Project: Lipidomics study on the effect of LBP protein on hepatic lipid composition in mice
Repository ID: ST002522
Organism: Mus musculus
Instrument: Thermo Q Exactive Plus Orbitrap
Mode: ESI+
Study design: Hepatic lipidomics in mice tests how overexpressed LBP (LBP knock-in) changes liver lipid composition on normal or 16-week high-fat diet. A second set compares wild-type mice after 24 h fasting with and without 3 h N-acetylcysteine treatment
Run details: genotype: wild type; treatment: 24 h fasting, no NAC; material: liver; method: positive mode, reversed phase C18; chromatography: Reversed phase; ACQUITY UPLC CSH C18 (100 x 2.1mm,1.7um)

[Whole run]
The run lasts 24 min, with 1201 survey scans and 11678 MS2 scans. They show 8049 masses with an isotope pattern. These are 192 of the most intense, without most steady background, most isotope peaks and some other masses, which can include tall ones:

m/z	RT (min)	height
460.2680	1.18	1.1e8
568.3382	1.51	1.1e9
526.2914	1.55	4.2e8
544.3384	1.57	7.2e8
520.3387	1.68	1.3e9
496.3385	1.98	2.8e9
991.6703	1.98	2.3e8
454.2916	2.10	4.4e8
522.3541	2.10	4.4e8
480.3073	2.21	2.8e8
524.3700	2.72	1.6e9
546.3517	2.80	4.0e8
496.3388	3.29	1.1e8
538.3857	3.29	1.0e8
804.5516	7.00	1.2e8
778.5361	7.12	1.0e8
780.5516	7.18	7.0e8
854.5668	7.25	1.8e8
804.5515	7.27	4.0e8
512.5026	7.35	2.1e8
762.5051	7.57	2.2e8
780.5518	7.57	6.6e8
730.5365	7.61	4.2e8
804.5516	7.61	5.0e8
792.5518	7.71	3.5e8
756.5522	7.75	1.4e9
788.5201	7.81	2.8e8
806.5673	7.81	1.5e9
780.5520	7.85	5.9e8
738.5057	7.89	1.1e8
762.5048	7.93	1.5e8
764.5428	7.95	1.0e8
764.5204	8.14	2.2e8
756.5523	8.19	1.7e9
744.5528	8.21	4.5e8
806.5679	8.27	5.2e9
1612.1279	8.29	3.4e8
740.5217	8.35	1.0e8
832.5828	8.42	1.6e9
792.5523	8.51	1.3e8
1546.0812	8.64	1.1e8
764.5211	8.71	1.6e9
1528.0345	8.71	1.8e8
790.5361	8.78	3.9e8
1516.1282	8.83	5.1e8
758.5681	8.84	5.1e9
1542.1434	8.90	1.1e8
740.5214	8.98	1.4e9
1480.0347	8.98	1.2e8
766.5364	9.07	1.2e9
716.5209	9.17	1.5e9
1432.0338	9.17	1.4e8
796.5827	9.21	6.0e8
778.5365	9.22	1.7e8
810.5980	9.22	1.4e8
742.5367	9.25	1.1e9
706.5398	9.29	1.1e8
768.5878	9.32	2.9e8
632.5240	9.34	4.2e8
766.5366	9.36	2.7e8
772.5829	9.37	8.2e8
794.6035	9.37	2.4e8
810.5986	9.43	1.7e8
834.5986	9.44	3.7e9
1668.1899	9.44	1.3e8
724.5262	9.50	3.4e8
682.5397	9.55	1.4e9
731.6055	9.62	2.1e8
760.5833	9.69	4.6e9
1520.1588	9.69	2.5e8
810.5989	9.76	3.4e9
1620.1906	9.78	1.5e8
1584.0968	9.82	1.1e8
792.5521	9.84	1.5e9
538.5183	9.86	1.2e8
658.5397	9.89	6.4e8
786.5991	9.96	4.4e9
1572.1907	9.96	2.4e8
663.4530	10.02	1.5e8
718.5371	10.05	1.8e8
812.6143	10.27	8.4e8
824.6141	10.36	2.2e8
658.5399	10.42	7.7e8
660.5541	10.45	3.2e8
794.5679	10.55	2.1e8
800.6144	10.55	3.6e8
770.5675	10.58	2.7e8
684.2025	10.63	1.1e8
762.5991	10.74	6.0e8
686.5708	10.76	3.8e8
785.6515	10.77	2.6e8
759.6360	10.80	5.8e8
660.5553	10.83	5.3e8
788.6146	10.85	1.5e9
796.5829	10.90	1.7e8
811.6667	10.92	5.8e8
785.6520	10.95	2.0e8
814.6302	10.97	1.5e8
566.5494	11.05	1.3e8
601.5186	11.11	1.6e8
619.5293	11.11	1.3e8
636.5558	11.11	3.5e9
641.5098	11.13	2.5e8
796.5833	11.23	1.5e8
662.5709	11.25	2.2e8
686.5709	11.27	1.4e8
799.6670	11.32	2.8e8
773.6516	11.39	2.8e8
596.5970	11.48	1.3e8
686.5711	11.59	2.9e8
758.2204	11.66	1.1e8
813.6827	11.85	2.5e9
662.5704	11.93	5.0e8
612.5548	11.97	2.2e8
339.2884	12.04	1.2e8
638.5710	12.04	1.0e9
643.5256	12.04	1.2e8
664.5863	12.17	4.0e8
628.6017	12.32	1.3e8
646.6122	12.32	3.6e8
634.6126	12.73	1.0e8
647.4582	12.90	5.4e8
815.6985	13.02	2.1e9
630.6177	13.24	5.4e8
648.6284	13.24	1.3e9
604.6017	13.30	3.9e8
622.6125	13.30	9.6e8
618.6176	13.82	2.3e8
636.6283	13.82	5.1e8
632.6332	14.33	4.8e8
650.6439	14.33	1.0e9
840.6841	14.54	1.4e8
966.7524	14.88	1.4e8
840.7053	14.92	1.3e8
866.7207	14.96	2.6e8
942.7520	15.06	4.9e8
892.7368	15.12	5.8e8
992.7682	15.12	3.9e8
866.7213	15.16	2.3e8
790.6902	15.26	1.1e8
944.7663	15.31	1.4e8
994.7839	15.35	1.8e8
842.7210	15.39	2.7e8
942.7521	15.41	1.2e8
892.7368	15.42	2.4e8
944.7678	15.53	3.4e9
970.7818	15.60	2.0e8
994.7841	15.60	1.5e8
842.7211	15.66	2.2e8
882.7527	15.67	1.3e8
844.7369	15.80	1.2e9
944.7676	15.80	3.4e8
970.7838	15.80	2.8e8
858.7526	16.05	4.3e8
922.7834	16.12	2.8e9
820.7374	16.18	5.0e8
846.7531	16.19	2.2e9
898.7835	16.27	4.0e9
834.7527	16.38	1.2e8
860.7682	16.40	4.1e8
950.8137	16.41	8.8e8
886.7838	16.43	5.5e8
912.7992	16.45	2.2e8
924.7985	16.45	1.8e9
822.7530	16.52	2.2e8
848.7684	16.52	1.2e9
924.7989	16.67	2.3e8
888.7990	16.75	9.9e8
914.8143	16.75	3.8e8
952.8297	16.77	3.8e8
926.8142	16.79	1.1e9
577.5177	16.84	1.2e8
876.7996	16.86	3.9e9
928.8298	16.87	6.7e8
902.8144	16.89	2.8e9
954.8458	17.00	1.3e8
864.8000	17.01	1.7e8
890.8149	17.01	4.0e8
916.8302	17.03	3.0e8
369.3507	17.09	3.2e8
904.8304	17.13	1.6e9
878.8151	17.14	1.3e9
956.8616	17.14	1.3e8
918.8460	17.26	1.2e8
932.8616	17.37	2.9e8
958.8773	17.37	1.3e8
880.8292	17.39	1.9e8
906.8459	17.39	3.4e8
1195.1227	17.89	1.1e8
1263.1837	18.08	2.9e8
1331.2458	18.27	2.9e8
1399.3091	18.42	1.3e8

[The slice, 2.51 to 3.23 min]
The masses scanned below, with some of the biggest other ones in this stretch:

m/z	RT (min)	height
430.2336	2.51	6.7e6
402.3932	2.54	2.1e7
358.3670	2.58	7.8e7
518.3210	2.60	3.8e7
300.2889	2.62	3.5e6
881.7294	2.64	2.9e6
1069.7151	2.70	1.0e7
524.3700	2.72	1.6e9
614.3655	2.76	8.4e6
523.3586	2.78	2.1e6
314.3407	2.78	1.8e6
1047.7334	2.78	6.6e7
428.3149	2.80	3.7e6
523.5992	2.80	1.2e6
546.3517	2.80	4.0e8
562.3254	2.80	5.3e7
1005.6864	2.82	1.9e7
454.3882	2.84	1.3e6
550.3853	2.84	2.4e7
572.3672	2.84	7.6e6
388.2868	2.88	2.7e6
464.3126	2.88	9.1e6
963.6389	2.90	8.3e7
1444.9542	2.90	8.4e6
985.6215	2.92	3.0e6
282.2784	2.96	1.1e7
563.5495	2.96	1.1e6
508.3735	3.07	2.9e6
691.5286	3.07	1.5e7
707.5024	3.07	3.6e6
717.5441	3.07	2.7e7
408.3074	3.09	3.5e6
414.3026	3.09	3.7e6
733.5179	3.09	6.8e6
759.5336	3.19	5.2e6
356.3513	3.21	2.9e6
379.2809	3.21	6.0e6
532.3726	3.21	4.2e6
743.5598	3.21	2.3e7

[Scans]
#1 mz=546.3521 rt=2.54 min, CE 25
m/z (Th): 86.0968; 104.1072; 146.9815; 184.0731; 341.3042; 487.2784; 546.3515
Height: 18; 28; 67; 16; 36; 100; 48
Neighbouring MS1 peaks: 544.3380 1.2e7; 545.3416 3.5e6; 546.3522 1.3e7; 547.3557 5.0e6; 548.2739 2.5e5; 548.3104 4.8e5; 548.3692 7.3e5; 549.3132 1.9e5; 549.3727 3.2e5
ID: Fragment formulas: 487.2784 C23H45NaO7P+, 146.9815 C2H5NaO4P+. LPC 18:0, C26H54NO7P, [M+Na]+ (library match). The spectrum gives chain length, not branching or attachment site. Belongs to lysophosphatidylcholine.

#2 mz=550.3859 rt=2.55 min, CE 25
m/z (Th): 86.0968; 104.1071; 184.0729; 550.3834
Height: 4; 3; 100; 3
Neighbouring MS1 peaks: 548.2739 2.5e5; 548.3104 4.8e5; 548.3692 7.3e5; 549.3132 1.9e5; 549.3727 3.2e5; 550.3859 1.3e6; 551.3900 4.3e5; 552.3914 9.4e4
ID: Lipid: LPC 20:1 (C28H56NO7P, [M+H]+).

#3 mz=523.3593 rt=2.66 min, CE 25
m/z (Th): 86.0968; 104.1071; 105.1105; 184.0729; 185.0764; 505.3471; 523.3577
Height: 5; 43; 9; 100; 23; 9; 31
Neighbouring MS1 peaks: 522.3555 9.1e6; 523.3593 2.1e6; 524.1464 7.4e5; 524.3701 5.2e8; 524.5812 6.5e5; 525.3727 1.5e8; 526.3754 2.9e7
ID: The ion is C26H53NO7P+. Confidence 0.94. Class: Glycerophospholipids. What was isolated is the M+1 isotope of that ion.

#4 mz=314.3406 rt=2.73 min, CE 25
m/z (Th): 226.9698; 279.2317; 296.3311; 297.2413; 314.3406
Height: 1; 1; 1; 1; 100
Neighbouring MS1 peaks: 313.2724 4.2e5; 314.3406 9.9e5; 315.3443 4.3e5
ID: Best ion formula, uncertain: C20H44NO+.

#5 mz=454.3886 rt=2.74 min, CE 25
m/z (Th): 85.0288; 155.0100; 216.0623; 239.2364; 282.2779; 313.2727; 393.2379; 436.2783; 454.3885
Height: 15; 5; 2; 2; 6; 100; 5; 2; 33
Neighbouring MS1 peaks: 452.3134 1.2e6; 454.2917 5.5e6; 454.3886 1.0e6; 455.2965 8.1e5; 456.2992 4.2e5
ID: The ion is C27H52NO4+. The spectrum may be mixed.

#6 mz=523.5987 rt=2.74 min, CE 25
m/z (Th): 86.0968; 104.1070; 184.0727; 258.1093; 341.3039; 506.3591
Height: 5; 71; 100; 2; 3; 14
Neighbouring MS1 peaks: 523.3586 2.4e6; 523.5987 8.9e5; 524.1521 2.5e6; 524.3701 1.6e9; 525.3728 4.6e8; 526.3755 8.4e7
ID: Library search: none. Formula: undetermined. Low-mass fragments fit 104.1070 C5H14NO+, 86.0968 C5H12N+. Often a marker: 104.1070 (choline); isomers are possible. The spectrum may be mixed.

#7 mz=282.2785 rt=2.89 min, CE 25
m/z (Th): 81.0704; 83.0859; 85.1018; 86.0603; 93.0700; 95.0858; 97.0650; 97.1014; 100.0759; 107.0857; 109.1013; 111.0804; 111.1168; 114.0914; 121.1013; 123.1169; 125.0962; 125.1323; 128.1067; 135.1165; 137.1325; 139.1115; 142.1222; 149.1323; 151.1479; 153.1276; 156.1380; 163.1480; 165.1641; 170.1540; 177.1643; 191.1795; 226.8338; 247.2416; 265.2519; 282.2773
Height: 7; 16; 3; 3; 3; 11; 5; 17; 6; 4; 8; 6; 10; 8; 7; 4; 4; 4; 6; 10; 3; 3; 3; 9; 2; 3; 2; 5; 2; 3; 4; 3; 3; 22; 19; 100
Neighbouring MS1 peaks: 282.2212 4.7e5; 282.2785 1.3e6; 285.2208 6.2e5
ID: Fragments: 265.2519 C18H33O+, 247.2416 C18H31+. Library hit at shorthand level: FA 18:1 amide | C18H35NO | [M+H]+. (fatty acid amide)

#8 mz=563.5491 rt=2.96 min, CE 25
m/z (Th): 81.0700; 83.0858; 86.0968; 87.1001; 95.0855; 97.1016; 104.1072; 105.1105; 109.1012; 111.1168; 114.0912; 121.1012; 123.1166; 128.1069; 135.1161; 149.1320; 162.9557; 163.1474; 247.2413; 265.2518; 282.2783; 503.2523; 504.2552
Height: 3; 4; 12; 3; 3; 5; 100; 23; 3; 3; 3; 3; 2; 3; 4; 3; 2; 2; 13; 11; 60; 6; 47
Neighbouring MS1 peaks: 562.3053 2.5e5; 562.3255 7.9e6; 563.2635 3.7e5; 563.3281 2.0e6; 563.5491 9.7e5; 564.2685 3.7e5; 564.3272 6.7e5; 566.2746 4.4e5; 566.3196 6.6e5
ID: Comes out with scan 7, and the two masses fit one molecule, C18H35NO, as [M+H]+ there and [2M+H]+ here. That would make the ion C36H71N2O2+.

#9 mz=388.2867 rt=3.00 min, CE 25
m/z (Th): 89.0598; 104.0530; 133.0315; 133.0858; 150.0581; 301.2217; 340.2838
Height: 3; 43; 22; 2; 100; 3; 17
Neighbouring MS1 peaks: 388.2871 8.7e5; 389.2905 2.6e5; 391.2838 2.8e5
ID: Putatively Met-C16:0 (C21H41NO3S, [M+H]+): CCCCCCCCCCCCCCCC(=O)NC(CCSC)C(=O)O Chain isomers are possible.

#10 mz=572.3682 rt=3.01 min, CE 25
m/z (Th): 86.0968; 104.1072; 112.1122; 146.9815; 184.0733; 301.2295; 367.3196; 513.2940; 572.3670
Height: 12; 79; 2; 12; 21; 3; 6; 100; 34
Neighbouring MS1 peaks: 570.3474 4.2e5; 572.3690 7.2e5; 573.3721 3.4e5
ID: This mass peaks at the same time as that of scan 2, and the two masses fit one molecule, C28H56NO7P, as [M+H]+ there and [M+Na]+ here. So this ion is probably C28H56NNaO7P+.

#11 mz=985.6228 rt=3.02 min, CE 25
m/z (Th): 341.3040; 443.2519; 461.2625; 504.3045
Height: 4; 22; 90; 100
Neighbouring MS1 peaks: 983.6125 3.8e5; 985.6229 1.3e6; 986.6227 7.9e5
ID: The ion is C46H96N2NaO14P2+. Confidence 0.97. Class: Glycerophospholipids.

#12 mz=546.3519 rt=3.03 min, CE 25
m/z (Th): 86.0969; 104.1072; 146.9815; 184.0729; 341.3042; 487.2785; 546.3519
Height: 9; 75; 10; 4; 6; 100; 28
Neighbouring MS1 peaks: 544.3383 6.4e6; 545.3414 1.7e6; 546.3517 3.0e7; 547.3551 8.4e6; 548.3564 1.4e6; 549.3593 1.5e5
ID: Fragments: 487.2785 C23H45NaO7P+, 341.3042 C21H41O3+, 146.9815 C2H5NaO4P+, 104.1072 C5H14NO+. LPC 18:0, C26H54NO7P, [M+Na]+ (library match). (lysophosphatidylcholine)

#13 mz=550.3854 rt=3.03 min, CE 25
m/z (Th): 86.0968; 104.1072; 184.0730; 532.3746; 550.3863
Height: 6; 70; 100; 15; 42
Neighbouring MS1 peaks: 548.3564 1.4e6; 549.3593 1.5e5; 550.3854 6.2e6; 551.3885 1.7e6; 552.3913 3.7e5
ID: Assigned ions: 184.0730 C5H15NO4P+, 104.1072 C5H14NO+. lysophosphatidylcholine; LPC 20:1; C28H56NO7P; [M+H]+.

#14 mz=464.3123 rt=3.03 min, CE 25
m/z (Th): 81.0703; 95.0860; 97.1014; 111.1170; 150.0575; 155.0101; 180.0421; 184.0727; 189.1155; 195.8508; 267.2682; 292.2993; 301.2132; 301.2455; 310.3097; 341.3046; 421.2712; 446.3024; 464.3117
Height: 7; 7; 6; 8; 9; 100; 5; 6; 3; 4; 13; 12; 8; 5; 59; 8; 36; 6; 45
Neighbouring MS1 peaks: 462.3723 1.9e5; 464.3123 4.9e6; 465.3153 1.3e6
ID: Assigned product ions: 421.2712 C21H42O6P+, 310.3097 C20H40NO+, 267.2682 C18H35O+, 155.0101 C3H8O5P+. The ion is C23H47NO6P+. Confidence 0.99. Class: Glycerophospholipids.

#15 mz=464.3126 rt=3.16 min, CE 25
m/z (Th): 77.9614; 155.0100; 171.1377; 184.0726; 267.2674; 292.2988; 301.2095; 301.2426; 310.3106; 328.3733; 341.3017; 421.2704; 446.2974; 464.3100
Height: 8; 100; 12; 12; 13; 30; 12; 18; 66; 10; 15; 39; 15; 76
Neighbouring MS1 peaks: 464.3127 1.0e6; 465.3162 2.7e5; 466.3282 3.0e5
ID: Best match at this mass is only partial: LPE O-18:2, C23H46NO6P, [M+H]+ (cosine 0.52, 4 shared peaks). Ranked ion formulas (unconfirmed): C23H47NO6P+, score 0.80. If right, neutral C23H46NO6P, [M+H]+. If C23H47NO6P+: assigned product ions: 421.2704 C21H42O6P+, 310.3106 C20H40NO+, 155.0100 C3H8O5P+.

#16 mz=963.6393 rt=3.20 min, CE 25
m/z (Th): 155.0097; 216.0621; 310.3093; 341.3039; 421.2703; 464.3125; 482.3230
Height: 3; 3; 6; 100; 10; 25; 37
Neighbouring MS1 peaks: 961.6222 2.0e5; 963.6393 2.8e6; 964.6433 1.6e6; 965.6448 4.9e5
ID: The ion is C46H97N2O14P2+.

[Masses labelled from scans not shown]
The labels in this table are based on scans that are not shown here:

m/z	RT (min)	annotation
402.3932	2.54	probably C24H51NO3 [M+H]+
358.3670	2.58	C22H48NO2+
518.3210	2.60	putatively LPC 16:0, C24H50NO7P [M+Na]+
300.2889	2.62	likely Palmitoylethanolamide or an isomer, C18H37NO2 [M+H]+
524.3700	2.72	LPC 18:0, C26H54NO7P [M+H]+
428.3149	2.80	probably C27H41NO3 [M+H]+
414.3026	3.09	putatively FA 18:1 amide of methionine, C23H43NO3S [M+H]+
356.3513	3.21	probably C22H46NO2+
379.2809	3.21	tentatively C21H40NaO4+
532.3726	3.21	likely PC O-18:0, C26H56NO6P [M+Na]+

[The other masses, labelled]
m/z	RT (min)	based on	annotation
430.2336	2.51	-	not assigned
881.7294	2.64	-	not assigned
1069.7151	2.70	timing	probably [2M+Na]+ of the molecule that gives 524.3700 (LPC 18:0)
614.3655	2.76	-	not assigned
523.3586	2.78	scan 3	perhaps an isotope peak of C26H53NO7P+
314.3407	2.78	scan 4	tentatively C20H44NO+
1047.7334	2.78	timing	probably [2M+H]+ of the molecule that gives 546.3517 (putatively LPC 18:0)
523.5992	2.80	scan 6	not assigned
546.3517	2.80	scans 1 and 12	putatively LPC 18:0, C26H54NO7P [M+Na]+
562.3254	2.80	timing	probably [M+K]+ of the molecule that gives 546.3517 (putatively LPC 18:0)
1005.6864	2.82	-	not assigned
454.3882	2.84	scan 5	probably C27H52NO4+ (the spectrum may be mixed)
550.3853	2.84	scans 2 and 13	LPC 20:1, C28H56NO7P [M+H]+
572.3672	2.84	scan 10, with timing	probably [M+Na]+ of the molecule that gives 550.3853 (LPC 20:1)
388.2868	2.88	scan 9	putatively Met-C16:0 or an isomer, C21H41NO3S [M+H]+
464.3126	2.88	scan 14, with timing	C23H47NO6P+, probably an in-source fragment of the molecule that gives 963.6389 (C46H97N2O14P2+)
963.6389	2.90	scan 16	probably C46H97N2O14P2+
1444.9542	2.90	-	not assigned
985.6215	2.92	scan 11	C46H96N2NaO14P2+
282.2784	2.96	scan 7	putatively FA 18:1 amide, C18H35NO [M+H]+, usually a lab contaminant
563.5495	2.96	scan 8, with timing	probably [2M+H]+ of the molecule that gives 282.2784 (putatively FA 18:1 amide), usually a lab contaminant
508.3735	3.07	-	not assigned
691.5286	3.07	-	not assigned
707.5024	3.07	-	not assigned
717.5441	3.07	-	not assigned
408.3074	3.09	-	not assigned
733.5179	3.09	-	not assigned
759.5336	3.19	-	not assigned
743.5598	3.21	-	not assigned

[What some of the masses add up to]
- At 2.72 min, 2 masses probably come from one molecule, LPC 18:0 (C26H54NO7P): 524.3700 [M+H]+ and 1069.7151 [2M+Na]+.
- At 2.80 min, 3 masses probably come from one molecule, putatively LPC 18:0 (C26H54NO7P): 546.3517 [M+Na]+, 562.3254 [M+K]+ and 1047.7334 [2M+H]+.
- At 2.84 min, 2 masses probably come from one molecule, LPC 20:1 (C28H56NO7P): 550.3853 [M+H]+ and 572.3672 [M+Na]+.
- At 2.96 min, 2 masses probably come from one molecule, putatively FA 18:1 amide (C18H35NO), usually a lab contaminant: 282.2784 [M+H]+ and 563.5495 [2M+H]+.